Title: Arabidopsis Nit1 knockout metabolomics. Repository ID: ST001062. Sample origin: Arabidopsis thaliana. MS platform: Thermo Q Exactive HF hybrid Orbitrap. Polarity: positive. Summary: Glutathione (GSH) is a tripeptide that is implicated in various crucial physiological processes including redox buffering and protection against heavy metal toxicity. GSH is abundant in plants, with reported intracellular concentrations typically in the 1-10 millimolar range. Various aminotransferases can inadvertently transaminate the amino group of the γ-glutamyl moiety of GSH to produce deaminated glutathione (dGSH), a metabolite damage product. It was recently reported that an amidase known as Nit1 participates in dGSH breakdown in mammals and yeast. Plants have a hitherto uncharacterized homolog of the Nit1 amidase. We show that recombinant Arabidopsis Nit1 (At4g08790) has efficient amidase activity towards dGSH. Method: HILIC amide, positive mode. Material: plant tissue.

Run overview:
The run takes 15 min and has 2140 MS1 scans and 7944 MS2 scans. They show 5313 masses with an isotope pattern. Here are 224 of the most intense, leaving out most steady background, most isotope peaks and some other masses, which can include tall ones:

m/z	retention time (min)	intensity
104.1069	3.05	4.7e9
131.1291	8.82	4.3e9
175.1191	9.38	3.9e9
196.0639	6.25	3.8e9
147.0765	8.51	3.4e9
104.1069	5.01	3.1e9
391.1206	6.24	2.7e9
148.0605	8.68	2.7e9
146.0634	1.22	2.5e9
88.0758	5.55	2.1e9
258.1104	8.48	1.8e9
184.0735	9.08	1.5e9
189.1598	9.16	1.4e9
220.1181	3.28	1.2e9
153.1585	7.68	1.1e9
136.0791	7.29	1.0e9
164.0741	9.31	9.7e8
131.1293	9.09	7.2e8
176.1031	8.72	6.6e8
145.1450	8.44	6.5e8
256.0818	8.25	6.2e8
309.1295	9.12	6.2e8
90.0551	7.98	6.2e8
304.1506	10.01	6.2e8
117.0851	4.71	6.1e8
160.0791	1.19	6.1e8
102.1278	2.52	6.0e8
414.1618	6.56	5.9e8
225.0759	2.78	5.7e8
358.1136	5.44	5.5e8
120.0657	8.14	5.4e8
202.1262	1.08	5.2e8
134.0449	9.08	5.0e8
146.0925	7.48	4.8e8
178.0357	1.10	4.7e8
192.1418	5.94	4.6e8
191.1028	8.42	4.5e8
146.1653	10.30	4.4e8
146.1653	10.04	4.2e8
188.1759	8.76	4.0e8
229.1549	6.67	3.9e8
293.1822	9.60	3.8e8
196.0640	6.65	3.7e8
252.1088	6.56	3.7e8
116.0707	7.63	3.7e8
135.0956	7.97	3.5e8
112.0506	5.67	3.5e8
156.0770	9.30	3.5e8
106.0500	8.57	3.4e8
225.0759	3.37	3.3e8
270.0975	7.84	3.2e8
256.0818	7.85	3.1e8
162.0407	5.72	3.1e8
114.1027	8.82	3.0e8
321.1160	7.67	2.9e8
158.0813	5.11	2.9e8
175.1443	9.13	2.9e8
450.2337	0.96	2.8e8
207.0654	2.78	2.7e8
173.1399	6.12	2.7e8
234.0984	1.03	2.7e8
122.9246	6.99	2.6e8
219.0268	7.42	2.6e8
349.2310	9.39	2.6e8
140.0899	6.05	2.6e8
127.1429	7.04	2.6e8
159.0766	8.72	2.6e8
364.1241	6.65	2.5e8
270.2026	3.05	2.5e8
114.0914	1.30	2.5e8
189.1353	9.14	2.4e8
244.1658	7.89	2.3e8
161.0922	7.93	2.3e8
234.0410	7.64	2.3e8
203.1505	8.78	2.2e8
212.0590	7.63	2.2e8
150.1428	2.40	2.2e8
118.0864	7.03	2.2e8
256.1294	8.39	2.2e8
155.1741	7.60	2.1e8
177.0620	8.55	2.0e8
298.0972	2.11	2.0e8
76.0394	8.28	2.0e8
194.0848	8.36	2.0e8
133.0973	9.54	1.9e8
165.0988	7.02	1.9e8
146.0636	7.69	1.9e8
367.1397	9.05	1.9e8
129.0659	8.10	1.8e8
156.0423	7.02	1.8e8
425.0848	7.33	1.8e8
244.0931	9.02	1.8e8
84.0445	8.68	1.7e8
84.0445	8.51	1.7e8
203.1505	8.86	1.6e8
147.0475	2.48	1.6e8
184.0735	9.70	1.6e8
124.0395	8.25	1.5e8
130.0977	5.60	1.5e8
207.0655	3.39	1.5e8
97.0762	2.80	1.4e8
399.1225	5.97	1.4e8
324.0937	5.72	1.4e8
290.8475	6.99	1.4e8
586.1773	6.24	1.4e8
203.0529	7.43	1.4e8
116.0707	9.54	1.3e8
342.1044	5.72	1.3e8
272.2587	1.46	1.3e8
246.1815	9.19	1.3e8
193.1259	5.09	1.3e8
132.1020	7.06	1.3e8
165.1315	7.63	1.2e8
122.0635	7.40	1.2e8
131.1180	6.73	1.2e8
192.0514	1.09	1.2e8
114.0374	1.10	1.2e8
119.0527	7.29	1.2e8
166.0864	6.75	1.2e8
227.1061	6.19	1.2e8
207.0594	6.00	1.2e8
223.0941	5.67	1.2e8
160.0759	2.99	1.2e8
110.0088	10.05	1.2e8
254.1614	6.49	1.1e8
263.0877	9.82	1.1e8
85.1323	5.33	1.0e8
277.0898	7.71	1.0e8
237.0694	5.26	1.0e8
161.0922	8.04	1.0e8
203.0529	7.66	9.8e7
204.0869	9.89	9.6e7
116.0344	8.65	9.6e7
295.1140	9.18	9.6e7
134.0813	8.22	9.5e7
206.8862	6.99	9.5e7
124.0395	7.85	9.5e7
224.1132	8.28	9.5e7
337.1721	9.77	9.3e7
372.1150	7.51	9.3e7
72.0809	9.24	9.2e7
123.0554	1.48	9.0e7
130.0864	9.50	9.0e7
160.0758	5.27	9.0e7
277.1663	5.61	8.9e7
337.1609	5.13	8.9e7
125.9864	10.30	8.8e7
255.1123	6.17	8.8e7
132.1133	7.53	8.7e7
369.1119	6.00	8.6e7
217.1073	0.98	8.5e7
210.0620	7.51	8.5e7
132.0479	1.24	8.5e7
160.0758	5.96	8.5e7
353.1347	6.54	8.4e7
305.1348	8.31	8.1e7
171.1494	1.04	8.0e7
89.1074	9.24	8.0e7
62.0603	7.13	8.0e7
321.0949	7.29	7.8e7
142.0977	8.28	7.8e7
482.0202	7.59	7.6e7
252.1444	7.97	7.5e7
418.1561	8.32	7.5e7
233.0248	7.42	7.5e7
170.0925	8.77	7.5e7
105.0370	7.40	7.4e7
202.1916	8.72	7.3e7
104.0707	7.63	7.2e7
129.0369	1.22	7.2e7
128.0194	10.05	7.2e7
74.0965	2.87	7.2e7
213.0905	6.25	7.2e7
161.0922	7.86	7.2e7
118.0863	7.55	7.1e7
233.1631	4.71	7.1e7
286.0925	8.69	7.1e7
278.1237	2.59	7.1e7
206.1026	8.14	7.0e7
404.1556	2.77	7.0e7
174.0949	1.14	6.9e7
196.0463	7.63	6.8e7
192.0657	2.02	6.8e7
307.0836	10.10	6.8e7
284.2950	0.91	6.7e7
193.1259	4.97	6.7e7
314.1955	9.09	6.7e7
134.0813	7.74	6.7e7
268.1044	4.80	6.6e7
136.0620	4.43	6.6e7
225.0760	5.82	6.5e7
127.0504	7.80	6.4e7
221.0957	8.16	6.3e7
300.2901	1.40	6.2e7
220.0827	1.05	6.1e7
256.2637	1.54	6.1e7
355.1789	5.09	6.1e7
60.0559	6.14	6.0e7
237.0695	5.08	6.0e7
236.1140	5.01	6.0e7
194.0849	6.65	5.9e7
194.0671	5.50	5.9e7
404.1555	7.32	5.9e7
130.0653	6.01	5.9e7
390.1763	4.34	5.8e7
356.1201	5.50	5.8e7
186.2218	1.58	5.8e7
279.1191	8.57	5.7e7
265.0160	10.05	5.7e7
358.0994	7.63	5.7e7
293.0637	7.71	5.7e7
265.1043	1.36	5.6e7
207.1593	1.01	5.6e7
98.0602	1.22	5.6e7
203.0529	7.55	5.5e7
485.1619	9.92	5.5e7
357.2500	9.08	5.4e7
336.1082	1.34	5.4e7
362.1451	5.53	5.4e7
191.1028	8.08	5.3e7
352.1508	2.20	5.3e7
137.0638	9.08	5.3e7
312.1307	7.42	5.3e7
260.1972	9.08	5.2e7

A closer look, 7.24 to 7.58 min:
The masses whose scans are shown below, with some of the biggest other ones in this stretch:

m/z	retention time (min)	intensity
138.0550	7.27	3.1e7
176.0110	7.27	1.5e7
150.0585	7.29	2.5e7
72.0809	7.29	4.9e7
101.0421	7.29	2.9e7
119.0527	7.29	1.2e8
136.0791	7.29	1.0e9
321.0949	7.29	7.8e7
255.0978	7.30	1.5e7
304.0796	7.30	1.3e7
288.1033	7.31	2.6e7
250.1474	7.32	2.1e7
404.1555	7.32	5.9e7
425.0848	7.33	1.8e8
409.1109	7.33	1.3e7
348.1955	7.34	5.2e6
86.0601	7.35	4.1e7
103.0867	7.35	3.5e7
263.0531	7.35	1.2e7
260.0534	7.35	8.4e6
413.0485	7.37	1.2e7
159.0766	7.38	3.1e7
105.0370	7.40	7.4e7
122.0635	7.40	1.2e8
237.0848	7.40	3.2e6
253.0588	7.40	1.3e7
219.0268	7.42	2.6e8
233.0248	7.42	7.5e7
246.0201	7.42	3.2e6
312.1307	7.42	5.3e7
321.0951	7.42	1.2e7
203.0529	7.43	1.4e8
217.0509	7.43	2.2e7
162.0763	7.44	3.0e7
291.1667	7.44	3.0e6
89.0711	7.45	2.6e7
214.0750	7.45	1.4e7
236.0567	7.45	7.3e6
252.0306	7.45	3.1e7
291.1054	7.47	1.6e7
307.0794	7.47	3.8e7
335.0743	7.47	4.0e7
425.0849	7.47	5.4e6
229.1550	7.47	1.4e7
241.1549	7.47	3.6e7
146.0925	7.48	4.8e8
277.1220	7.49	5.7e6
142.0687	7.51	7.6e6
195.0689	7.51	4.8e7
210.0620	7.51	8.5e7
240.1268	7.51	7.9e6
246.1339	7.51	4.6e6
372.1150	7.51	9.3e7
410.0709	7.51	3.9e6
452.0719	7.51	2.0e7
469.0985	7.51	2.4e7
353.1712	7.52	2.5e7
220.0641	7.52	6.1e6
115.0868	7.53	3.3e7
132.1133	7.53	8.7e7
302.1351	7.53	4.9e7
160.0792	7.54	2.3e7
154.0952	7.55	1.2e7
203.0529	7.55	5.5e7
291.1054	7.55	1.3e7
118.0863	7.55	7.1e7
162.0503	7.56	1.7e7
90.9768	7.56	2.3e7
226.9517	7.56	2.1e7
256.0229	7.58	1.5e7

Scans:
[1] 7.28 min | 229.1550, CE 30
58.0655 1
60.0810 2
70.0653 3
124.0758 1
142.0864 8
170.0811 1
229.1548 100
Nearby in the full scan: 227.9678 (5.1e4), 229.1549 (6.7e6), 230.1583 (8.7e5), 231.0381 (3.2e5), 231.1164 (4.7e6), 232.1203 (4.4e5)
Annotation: [M]+ of C11H21N2O3, probably Tmap, CC(C(=O)N1CCCC1C(=O)[O-])[N+](C)(C)C.
Chance of each structure for C11H20N2O3 [M]+: Tmap, CC(C(=O)N1CCCC1C(=O)[O-])[N+](C)(C)C, p=71%; not listed, p=29%
Fragment ions: 229.1548 precursor; 170.0811 C8H12NO3+; 142.0864 C7H12NO2+; 124.0758 C7H10NO+; 70.0653 C4H8N+ pyrrolinium (proline/pyrrolidine immonium); 60.0810 C3H10N+ protonated trimethylamine; 58.0655 C3H8N+

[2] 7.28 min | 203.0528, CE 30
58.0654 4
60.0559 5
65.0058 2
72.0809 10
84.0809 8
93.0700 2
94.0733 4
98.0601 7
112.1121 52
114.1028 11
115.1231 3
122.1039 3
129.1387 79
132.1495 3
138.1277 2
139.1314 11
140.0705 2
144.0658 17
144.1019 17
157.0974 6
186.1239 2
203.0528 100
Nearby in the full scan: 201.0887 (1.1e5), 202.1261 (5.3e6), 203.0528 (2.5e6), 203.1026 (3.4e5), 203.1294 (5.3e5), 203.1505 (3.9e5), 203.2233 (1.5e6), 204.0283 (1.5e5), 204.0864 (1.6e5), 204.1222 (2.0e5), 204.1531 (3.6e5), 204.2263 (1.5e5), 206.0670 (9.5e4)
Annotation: Fragments with one fitting formula: 98.0601 C5H8NO+. The spectrum may be mixed.

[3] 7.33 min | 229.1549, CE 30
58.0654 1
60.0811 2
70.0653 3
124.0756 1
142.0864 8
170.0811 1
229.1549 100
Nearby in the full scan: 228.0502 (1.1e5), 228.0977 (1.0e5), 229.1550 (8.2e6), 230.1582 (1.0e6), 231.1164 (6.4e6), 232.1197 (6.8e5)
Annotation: [M]+ of C11H21N2O3, probably Tmap, CC(C(=O)N1CCCC1C(=O)[O-])[N+](C)(C)C.
Chance of each structure for C11H20N2O3 [M]+: Tmap, CC(C(=O)N1CCCC1C(=O)[O-])[N+](C)(C)C, p=71%; not listed, p=29%
Fragment ions: 229.1549 precursor; 170.0811 C8H12NO3+; 142.0864 C7H12NO2+; 124.0756 C7H10NO+; 70.0653 C4H8N+ pyrrolinium (proline/pyrrolidine immonium); 60.0811 C3H10N+ protonated trimethylamine; 58.0654 C3H8N+

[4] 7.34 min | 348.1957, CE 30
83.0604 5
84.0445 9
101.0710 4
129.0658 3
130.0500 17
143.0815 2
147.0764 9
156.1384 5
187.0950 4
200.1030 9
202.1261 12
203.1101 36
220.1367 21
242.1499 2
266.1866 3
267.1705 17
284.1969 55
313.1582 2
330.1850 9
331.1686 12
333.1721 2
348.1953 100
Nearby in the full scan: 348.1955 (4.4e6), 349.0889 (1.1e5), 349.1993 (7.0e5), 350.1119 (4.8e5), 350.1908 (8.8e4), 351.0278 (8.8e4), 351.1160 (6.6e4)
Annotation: Likely formula C15H29N3O4S ([M+H]+, ion C15H30N3O4S+).
Fragment ions: 348.1953 precursor; 331.1686 C15H27N2O4S+; 330.1850 C15H28N3O3S+; 284.1969 C14H26N3O3+; 267.1705 C14H23N2O3+; 266.1866 C14H24N3O2+; 220.1367 C10H22NO2S+; 203.1101 C10H19O2S+; 202.1261 C10H20NOS+; 200.1030 C8H14N3O3+; 156.1384 C9H18NO+; 147.0764 C5H11N2O3+; 143.0815 C6H11N2O2+; 130.0500 C5H8NO3+; 129.0658 C5H9N2O2+; 101.0710 C4H9N2O+; 84.0445 C4H6NO+; 83.0604 C4H7N2+

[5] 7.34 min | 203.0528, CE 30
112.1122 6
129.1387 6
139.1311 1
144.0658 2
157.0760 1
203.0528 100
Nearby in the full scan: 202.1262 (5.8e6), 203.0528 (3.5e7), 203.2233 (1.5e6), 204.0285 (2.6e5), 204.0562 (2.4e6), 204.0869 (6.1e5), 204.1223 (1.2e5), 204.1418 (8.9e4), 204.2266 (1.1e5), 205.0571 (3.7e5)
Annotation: Tentative composition C6H12NaO6+. A better scan would help confirm this.

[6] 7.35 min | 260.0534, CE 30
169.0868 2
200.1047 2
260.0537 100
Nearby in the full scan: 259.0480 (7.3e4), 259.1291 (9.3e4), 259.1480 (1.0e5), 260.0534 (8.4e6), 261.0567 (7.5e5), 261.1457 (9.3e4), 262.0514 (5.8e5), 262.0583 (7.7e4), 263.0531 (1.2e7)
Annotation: Tentative composition C6H15NO8P+. A better scan would help confirm this.

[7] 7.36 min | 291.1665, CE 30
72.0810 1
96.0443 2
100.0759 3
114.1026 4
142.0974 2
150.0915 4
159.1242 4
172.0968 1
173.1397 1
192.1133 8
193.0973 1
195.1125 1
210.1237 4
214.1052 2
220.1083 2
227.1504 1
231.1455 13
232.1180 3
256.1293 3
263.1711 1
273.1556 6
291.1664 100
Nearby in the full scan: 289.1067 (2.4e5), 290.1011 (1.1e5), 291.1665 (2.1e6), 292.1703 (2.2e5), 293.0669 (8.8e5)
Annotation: Likely formula C11H22N4O5 ([M+H]+, ion C11H23N4O5+).
Fragment ions: 291.1664 precursor; 273.1556 C11H21N4O4+; 263.1711 C10H23N4O4+; 256.1293 C11H18N3O4+; 232.1180 C10H18NO5+; 231.1455 C9H19N4O3+; 227.1504 C10H19N4O2+; 220.1083 C11H14N3O2+; 210.1237 C10H16N3O2+; 195.1125 C10H15N2O2+; 193.0973 C10H13N2O2+; 192.1133 C10H14N3O+; 173.1397 C7H17N4O+; 172.0968 C8H14NO3+; 159.1242 C6H15N4O+; 150.0915 C9H12NO+; 142.0974 C6H12N3O+; 114.1026 C5H12N3+; 100.0759 C5H10NO+; 96.0443 C5H6NO+; 72.0810 C4H10N+

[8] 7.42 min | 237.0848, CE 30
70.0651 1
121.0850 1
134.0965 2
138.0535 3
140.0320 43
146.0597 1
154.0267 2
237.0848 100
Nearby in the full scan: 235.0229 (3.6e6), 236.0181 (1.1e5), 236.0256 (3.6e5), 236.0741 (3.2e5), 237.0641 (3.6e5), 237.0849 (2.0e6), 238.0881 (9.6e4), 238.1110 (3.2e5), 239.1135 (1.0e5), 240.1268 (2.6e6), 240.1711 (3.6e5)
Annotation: Likely formula C9H14N2O4 ([M+Na]+, ion C9H14N2NaO4+).
Chance of each structure for C9H14N2O4 [M+Na]+: 1-(2-acetamidoacetyl)pyrrolidine-2-carboxylic acid, CC(=O)NCC(=O)N1CCCC1C(=O)O, p=10%; CC(NC=O)C(=O)N1CCCC1C(=O)O (in silico), p=4%; not listed, p=86%
Fragment ions: 237.0848 precursor; 140.0320 C4H7NNaO3+; 138.0535 C5H9NNaO2+

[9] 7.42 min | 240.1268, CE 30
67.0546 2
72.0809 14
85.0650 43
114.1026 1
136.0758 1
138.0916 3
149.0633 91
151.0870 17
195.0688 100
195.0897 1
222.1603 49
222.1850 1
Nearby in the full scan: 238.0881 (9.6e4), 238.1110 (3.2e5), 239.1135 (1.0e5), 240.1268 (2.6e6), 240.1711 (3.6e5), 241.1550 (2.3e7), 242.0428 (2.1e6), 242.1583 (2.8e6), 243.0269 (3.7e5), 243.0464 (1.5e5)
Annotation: Tentative composition C9H22NO4S+.
Fragment ions: 195.0688 C7H15O4S+; 149.0633 C6H13O2S+; 85.0650 C5H9O+; 72.0809 C4H10N+

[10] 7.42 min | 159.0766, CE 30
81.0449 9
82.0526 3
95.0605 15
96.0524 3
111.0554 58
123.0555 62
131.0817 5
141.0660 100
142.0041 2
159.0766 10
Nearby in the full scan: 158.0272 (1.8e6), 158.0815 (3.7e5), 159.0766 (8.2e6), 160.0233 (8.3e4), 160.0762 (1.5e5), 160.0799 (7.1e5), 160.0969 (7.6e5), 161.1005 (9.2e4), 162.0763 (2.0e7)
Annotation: [M+H]+ of C6H10N2O3, probably 1-(1H-imidazol-4-yl)propane-1,2,3-triol, OCC(O)C(O)c1c[nH]cn1. Likely class: Azoles.
Chance of each structure for C6H10N2O3 [M+H]+: 1-(1H-imidazol-4-yl)propane-1,2,3-triol, OCC(O)C(O)c1c[nH]cn1, p=75%; not listed, p=25%
Fragment ions: 159.0766 precursor; 141.0660 C6H9N2O2+; 131.0817 C5H11N2O2+; 123.0555 C6H7N2O+; 111.0554 C5H7N2O+; 95.0605 C5H7N2+; 81.0449 C4H5N2+

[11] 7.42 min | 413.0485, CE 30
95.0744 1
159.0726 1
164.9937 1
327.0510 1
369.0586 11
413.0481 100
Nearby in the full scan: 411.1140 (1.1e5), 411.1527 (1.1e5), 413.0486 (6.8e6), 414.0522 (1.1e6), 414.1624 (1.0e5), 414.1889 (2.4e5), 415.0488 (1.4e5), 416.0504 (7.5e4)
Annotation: Likely formula C15H18O11 ([M+K]+, ion C15H18KO11+). Another ion of the same compound would help confirm this.
Fragment ions: 413.0481 precursor; 369.0586 C14H18KO9+

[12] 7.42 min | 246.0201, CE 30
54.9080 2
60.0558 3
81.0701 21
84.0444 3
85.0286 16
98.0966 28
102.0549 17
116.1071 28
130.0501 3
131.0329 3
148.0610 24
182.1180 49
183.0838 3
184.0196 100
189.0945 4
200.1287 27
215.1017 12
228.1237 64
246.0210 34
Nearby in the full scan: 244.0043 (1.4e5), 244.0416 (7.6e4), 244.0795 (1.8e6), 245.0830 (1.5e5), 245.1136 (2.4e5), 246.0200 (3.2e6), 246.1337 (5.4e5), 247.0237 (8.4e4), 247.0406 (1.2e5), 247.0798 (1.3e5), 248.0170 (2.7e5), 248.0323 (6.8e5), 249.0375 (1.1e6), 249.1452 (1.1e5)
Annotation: Fragments with one fitting formula: 85.0286 C4H5O2+.

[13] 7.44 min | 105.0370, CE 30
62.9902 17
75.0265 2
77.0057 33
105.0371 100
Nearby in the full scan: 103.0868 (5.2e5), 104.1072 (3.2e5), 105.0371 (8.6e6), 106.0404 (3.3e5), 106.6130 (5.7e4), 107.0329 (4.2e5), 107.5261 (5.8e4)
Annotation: Likely formula C4H8OS ([M+H]+, ion C4H9OS+).
Chance of each structure for C4H8OS [M+H]+: tetrahydrothiophene 1-oxide, O=S1CCCC1, p=38%; not listed, p=62%
Fragment ions: 105.0371 precursor; 77.0057 C2H5OS+; 75.0265 C3H7S+; 62.9902 CH3OS+

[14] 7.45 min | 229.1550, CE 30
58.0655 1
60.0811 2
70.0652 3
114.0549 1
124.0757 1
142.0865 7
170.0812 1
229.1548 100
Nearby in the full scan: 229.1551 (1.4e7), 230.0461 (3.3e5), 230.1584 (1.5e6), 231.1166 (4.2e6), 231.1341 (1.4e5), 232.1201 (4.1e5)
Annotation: [M]+ of C11H21N2O3, probably Tmap, CC(C(=O)N1CCCC1C(=O)[O-])[N+](C)(C)C.
Chance of each structure for C11H20N2O3 [M]+: Tmap, CC(C(=O)N1CCCC1C(=O)[O-])[N+](C)(C)C, p=71%; not listed, p=29%
Fragment ions: 229.1548 precursor; 170.0812 C8H12NO3+; 142.0865 C7H12NO2+; 124.0757 C7H10NO+; 114.0549 C5H8NO2+; 70.0652 C4H8N+ pyrrolinium (proline/pyrrolidine immonium); 60.0811 C3H10N+ protonated trimethylamine; 58.0655 C3H8N+

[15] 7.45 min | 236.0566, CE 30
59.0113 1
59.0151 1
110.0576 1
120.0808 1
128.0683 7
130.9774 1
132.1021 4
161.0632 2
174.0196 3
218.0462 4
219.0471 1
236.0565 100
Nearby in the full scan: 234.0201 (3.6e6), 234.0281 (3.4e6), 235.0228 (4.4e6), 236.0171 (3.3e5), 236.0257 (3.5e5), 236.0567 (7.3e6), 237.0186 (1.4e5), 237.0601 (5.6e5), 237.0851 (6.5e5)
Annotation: Tentatively O=S(=O)(O)CCN(CCO)CCO (C6H15NO5S, [M+Na]+).
Chance of each structure for C6H15NO5S [M+Na]+: O=S(=O)(O)CCN(CCO)CCO, p=64%; not listed, p=36%
Fragment ions: 236.0565 precursor; 218.0462 C6H13NNaO4S+; 174.0196 C4H9NNaO3S+; 132.1021 C6H14NO2+; 130.9774 C2H4NaO3S+; 128.0683 C4H11NNaO2+; 110.0576 C4H9NNaO+

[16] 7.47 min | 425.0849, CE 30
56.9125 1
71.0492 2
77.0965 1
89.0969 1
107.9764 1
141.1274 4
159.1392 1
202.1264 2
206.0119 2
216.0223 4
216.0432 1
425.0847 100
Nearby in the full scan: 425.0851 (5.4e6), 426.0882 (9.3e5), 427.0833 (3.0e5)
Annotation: Composition C17H22KO10+; not identified further. Another ion of the same compound would help confirm this.

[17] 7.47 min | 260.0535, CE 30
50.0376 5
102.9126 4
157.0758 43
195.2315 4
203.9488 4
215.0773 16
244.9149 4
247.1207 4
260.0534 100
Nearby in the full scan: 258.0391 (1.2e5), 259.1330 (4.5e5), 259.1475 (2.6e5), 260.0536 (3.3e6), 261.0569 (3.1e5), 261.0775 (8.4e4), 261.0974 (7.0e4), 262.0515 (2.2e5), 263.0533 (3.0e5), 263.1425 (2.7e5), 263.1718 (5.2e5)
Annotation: Tentative composition C6H15NO8P+. A better scan would help confirm this.

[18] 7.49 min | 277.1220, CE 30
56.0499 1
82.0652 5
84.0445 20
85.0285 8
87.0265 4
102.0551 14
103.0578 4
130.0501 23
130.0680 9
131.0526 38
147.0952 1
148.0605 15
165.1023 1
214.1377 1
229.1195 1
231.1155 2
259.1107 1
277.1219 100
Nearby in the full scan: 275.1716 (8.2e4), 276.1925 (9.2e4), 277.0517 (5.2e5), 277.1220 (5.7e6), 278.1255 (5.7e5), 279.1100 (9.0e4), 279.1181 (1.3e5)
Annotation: Likely formula C11H20N2O4S ([M+H]+, ion C11H21N2O4S+).
Fragment ions: 277.1219 precursor; 231.1155 C10H19N2O2S+; 148.0605 C5H10NO4+; 131.0526 C6H11OS+; 130.0680 C6H12NS+; 130.0501 C5H8NO3+; 102.0551 C4H8NO2+; 87.0265 C4H7S+; 85.0285 C4H5O2+; 84.0445 C4H6NO+; 82.0652 C5H8N+

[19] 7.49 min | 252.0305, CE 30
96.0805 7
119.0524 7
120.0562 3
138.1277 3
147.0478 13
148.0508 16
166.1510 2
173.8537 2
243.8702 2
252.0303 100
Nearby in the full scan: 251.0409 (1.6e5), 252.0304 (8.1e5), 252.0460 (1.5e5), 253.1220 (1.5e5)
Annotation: Elutes with scan 15, and together they fit one molecule, C6H15NO5S, as [M+Na]+ there and [M+K]+ here. Going by this scan only: Unassigned.

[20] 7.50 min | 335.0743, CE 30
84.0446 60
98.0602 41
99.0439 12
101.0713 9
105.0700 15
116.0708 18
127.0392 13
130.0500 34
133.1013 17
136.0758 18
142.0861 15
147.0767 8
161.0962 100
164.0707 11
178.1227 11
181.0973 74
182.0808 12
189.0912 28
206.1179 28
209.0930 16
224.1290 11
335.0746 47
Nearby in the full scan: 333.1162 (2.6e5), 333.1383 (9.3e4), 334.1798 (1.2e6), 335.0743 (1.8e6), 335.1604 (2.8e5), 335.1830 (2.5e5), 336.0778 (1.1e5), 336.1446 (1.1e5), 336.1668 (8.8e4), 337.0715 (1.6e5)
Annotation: Tentative composition C11H20KO9+. Another ion of the same compound would help confirm this.

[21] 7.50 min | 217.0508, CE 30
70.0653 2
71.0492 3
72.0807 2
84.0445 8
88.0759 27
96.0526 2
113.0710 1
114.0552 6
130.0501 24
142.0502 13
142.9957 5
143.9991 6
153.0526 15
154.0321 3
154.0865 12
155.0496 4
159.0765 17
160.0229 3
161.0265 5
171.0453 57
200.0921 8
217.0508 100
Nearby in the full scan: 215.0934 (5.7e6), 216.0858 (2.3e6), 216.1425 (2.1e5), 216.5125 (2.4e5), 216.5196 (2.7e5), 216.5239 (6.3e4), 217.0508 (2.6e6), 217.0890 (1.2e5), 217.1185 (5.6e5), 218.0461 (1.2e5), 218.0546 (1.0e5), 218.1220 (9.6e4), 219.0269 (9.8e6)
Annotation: Losses from the precursor: CH2O2 to 171.0453. Fragments with one fitting formula: 154.0865 C8H12NO2+, 142.0502 C6H8NO3+, 114.0552 C5H8NO2+, 84.0445 C4H6NO+.

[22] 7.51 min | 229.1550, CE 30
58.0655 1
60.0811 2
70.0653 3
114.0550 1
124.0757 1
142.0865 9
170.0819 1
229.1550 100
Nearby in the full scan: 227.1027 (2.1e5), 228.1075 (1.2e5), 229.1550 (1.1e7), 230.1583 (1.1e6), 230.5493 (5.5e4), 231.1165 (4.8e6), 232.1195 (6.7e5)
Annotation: [M]+ of C11H21N2O3, probably Tmap, CC(C(=O)N1CCCC1C(=O)[O-])[N+](C)(C)C.
Chance of each structure for C11H20N2O3 [M]+: Tmap, CC(C(=O)N1CCCC1C(=O)[O-])[N+](C)(C)C, p=71%; not listed, p=29%
Fragment ions: 229.1550 precursor; 170.0819 C8H12NO3+; 142.0865 C7H12NO2+; 124.0757 C7H10NO+; 114.0550 C5H8NO2+; 70.0653 C4H8N+ pyrrolinium (proline/pyrrolidine immonium); 60.0811 C3H10N+ protonated trimethylamine; 58.0655 C3H8N+

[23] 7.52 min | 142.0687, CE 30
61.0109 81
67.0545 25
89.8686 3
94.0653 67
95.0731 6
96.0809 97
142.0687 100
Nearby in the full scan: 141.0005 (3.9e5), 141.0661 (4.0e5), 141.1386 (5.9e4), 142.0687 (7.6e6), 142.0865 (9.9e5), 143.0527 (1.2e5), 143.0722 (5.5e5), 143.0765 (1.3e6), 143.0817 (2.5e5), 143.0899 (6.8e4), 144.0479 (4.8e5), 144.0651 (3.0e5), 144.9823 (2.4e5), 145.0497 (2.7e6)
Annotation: Composition C7H12NS+; not identified further.
Fragment ions: 142.0687 precursor; 96.0809 C6H10N+; 94.0653 C6H8N+; 67.0545 C5H7+; 61.0109 C2H5S+

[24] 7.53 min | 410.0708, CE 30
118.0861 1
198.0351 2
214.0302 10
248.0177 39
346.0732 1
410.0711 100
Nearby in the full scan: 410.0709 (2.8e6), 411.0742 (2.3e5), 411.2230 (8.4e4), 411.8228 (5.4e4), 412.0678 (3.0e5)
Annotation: Likely formula C13H25NO7S2 ([M+K]+, ion C13H25KNO7S2+). Another ion of the same compound would help confirm this.
Fragment ions: 410.0711 precursor; 248.0177 C7H15KNO2S2+; 214.0302 C7H13KNO2S+; 198.0351 C7H13KNOS+

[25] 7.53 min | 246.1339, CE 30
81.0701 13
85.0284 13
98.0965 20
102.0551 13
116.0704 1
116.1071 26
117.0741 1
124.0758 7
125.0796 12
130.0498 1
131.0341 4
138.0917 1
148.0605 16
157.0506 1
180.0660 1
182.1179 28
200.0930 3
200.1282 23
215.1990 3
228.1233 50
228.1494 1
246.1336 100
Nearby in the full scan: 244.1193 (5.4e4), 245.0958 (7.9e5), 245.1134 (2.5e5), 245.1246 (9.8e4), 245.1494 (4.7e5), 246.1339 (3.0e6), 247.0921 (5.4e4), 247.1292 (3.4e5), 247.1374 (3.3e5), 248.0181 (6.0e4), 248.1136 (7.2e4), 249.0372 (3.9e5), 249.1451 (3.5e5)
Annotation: Likely formula C11H19NO5 ([M+H]+, ion C11H20NO5+).
Fragment ions: 246.1336 precursor; 228.1233 C11H18NO4+; 200.1282 C10H18NO3+; 182.1179 C10H16NO2+; 148.0605 C5H10NO4+; 131.0341 C5H7O4+; 124.0758 C7H10NO+; 116.1071 C6H14NO+; 102.0551 C4H8NO2+; 98.0965 C6H12N+; 85.0284 C4H5O2+; 81.0701 C6H9+

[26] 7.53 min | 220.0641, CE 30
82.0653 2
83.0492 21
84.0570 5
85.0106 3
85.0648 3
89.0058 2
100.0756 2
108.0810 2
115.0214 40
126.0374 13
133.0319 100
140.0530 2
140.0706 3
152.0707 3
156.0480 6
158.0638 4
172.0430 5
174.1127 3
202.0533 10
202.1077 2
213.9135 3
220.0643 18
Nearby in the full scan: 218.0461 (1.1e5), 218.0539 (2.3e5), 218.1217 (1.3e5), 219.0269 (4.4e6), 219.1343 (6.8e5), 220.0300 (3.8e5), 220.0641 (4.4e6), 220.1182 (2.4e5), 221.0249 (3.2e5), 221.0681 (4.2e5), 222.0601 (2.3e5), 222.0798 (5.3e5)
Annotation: Composition C8H14NO4S+; not identified further.
Fragment ions: 220.0643 precursor; 202.0533 C8H12NO3S+; 172.0430 C7H10NO2S+; 156.0480 C7H10NOS+; 133.0319 C5H9O2S+; 126.0374 C6H8NS+; 115.0214 C5H7OS+; 83.0492 C5H7O+

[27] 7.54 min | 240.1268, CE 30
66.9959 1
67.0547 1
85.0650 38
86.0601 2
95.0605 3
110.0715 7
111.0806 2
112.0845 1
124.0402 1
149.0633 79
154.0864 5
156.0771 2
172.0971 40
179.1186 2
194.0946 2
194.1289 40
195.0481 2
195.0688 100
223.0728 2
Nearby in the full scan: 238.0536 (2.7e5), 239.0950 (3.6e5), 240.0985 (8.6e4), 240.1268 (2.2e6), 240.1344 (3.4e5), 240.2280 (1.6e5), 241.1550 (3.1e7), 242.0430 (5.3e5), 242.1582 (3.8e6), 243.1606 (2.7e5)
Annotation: Losses from the precursor: C2H7N to 195.0688, C3H9NO2 to 149.0633. Ranked ion formulas (unconfirmed): C9H22NO4S+, score 0.63. Under C9H22NO4S+: fragments: 195.0688 C7H15O4S+, 172.0971 C8H14NO3+, 154.0864 C8H12NO2+, 149.0633 C6H13O2S+, 85.0650 C5H9O+.

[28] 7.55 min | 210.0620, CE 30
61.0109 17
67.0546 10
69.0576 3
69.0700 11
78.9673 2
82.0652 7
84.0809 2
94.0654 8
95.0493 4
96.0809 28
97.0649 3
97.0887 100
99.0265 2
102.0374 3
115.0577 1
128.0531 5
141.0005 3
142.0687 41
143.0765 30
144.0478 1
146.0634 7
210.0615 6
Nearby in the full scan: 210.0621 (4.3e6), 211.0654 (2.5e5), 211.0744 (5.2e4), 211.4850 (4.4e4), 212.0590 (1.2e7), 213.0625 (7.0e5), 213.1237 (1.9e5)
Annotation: Ranked ion formulas (unconfirmed): C7H16NO2S2+, score 0.86. The first would be C7H15NO2S2 as [M+H]+. Under C7H16NO2S2+: assigned product ions: 146.0634 C6H12NOS+, 142.0687 C7H12NS+, 128.0531 C6H10NS+, 96.0809 C6H10N+, 94.0654 C6H8N+, 82.0652 C5H8N+, 69.0700 C5H9+, 67.0546 C5H7+, 61.0109 C2H5S+.

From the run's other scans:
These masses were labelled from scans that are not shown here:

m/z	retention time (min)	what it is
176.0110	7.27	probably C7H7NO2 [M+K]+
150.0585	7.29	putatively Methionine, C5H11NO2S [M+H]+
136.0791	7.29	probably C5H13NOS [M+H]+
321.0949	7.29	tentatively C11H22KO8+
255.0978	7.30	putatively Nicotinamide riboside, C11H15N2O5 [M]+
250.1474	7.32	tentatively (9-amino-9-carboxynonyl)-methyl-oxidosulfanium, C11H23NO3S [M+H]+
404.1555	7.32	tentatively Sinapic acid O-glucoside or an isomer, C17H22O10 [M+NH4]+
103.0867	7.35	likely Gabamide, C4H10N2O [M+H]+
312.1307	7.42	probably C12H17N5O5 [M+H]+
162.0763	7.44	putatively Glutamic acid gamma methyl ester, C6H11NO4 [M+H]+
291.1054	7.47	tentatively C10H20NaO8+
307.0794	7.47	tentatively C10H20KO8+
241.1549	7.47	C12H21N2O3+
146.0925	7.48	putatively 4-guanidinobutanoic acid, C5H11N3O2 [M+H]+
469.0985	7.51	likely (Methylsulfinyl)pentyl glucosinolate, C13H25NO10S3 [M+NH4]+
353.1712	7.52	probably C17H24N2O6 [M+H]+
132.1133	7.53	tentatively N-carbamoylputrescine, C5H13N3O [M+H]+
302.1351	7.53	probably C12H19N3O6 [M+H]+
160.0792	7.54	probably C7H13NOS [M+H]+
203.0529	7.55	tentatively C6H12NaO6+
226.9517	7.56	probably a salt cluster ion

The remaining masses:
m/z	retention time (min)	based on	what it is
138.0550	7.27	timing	probably [M+H]+ of the molecule that gives 176.0110 (C7H7NO2)
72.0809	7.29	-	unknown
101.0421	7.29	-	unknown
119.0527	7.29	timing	probably [M+H-NH3]+ of the molecule that gives 136.0791 (C5H13NOS)
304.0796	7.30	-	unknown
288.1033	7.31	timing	probably [M+K]+ of the molecule that gives 250.1474 (C11H23NO3S)
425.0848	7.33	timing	probably [M+K]+ of the molecule that gives 404.1555 (tentatively Sinapic acid O-glucoside or an isomer)
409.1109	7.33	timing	probably [M+Na]+ of the molecule that gives 404.1555 (tentatively Sinapic acid O-glucoside or an isomer)
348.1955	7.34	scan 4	probably C15H29N3O4S [M+H]+
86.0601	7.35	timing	probably [M+H-NH3]+ of the molecule that gives 103.0867 (likely Gabamide)
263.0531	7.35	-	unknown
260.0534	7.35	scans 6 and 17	tentatively C6H15NO8P+
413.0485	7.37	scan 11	probably C15H18O11 [M+K]+
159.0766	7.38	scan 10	likely 1-(1H-imidazol-4-yl)propane-1,2,3-triol, C6H10N2O3 [M+H]+
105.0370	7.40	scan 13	probably C4H8OS [M+H]+
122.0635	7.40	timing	probably [M+NH4]+ of the molecule that gives 105.0370 (C4H8OS)
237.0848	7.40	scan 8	probably C9H14N2O4 [M+Na]+
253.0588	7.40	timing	probably [M+K]+ of the molecule that gives 237.0848 (C9H14N2O4)
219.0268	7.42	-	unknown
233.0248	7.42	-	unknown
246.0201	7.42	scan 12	unknown
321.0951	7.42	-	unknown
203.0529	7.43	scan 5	tentatively C6H12NaO6+
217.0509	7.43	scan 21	unknown
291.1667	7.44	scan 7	probably C11H22N4O5 [M+H]+
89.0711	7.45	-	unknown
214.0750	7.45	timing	probably [M+H]+ of the molecule that gives 236.0567 (tentatively O=S(=O)(O)CCN(CCO)CCO)
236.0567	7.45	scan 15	tentatively O=S(=O)(O)CCN(CCO)CCO, C6H15NO5S [M+Na]+
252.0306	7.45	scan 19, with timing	probably [M+K]+ of the molecule that gives 236.0567 (tentatively O=S(=O)(O)CCN(CCO)CCO)
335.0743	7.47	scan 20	tentatively C11H20KO9+
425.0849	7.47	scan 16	probably C17H22KO10+
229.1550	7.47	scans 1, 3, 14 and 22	likely Tmap, C11H21N2O3 [M]+
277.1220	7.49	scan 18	probably C11H20N2O4S [M+H]+
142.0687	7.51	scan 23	C7H12NS+
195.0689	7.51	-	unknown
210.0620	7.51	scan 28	unknown
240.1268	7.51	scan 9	tentatively C9H22NO4S+
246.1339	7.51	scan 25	probably C11H19NO5 [M+H]+
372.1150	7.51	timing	probably [M+H]+ of the molecule that gives 410.0709 (C13H25NO7S2)
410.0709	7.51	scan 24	probably C13H25NO7S2 [M+K]+
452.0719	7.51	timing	probably [M+H]+ of the molecule that gives 469.0985 (likely (Methylsulfinyl)pentyl glucosinolate)
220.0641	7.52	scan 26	C8H14NO4S+
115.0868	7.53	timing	probably [M+H-NH3]+ of the molecule that gives 132.1133 (tentatively N-carbamoylputrescine)
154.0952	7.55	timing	probably [M+Na]+ of the molecule that gives 132.1133 (tentatively N-carbamoylputrescine)
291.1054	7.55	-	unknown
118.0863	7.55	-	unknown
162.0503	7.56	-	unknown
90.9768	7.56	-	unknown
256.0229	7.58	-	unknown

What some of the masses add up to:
- At 7.27 min, 2 masses probably come from one molecule, C7H7NO2: 176.0110 [M+K]+ and 138.0550 [M+H]+.
- At 7.29 min, 2 masses probably come from one molecule, C5H13NOS: 136.0791 [M+H]+ and 119.0527 [M+H-NH3]+.
- At 7.32 min, 3 masses probably come from one molecule, tentatively Sinapic acid O-glucoside or an isomer (C17H22O10): 404.1555 [M+NH4]+, 409.1109 [M+Na]+ and 425.0848 [M+K]+.
- At 7.32 min, 2 masses probably come from one molecule, tentatively (9-amino-9-carboxynonyl)-methyl-oxidosulfanium (C11H23NO3S): 250.1474 [M+H]+ and 288.1033 [M+K]+.
- At 7.35 min, 2 masses probably come from one molecule, likely Gabamide (C4H10N2O): 103.0867 [M+H]+ and 86.0601 [M+H-NH3]+.
- At 7.40 min, 2 masses probably come from one molecule, C4H8OS: 105.0370 [M+H]+ and 122.0635 [M+NH4]+.
- At 7.40 min, 2 masses probably come from one molecule, C9H14N2O4: 237.0848 [M+Na]+ and 253.0588 [M+K]+.
- At 7.45 min, 3 masses probably come from one molecule, tentatively O=S(=O)(O)CCN(CCO)CCO (C6H15NO5S): 236.0567 [M+Na]+, 214.0750 [M+H]+ and 252.0306 [M+K]+.
- At 7.51 min, 2 masses probably come from one molecule, likely (Methylsulfinyl)pentyl glucosinolate (C13H25NO10S3): 469.0985 [M+NH4]+ and 452.0719 [M+H]+.
- At 7.51 min, 2 masses probably come from one molecule, C13H25NO7S2: 410.0709 [M+K]+ and 372.1150 [M+H]+.
- At 7.53 min, 3 masses probably come from one molecule, tentatively N-carbamoylputrescine (C5H13N3O): 132.1133 [M+H]+, 154.0952 [M+Na]+ and 115.0868 [M+H-NH3]+.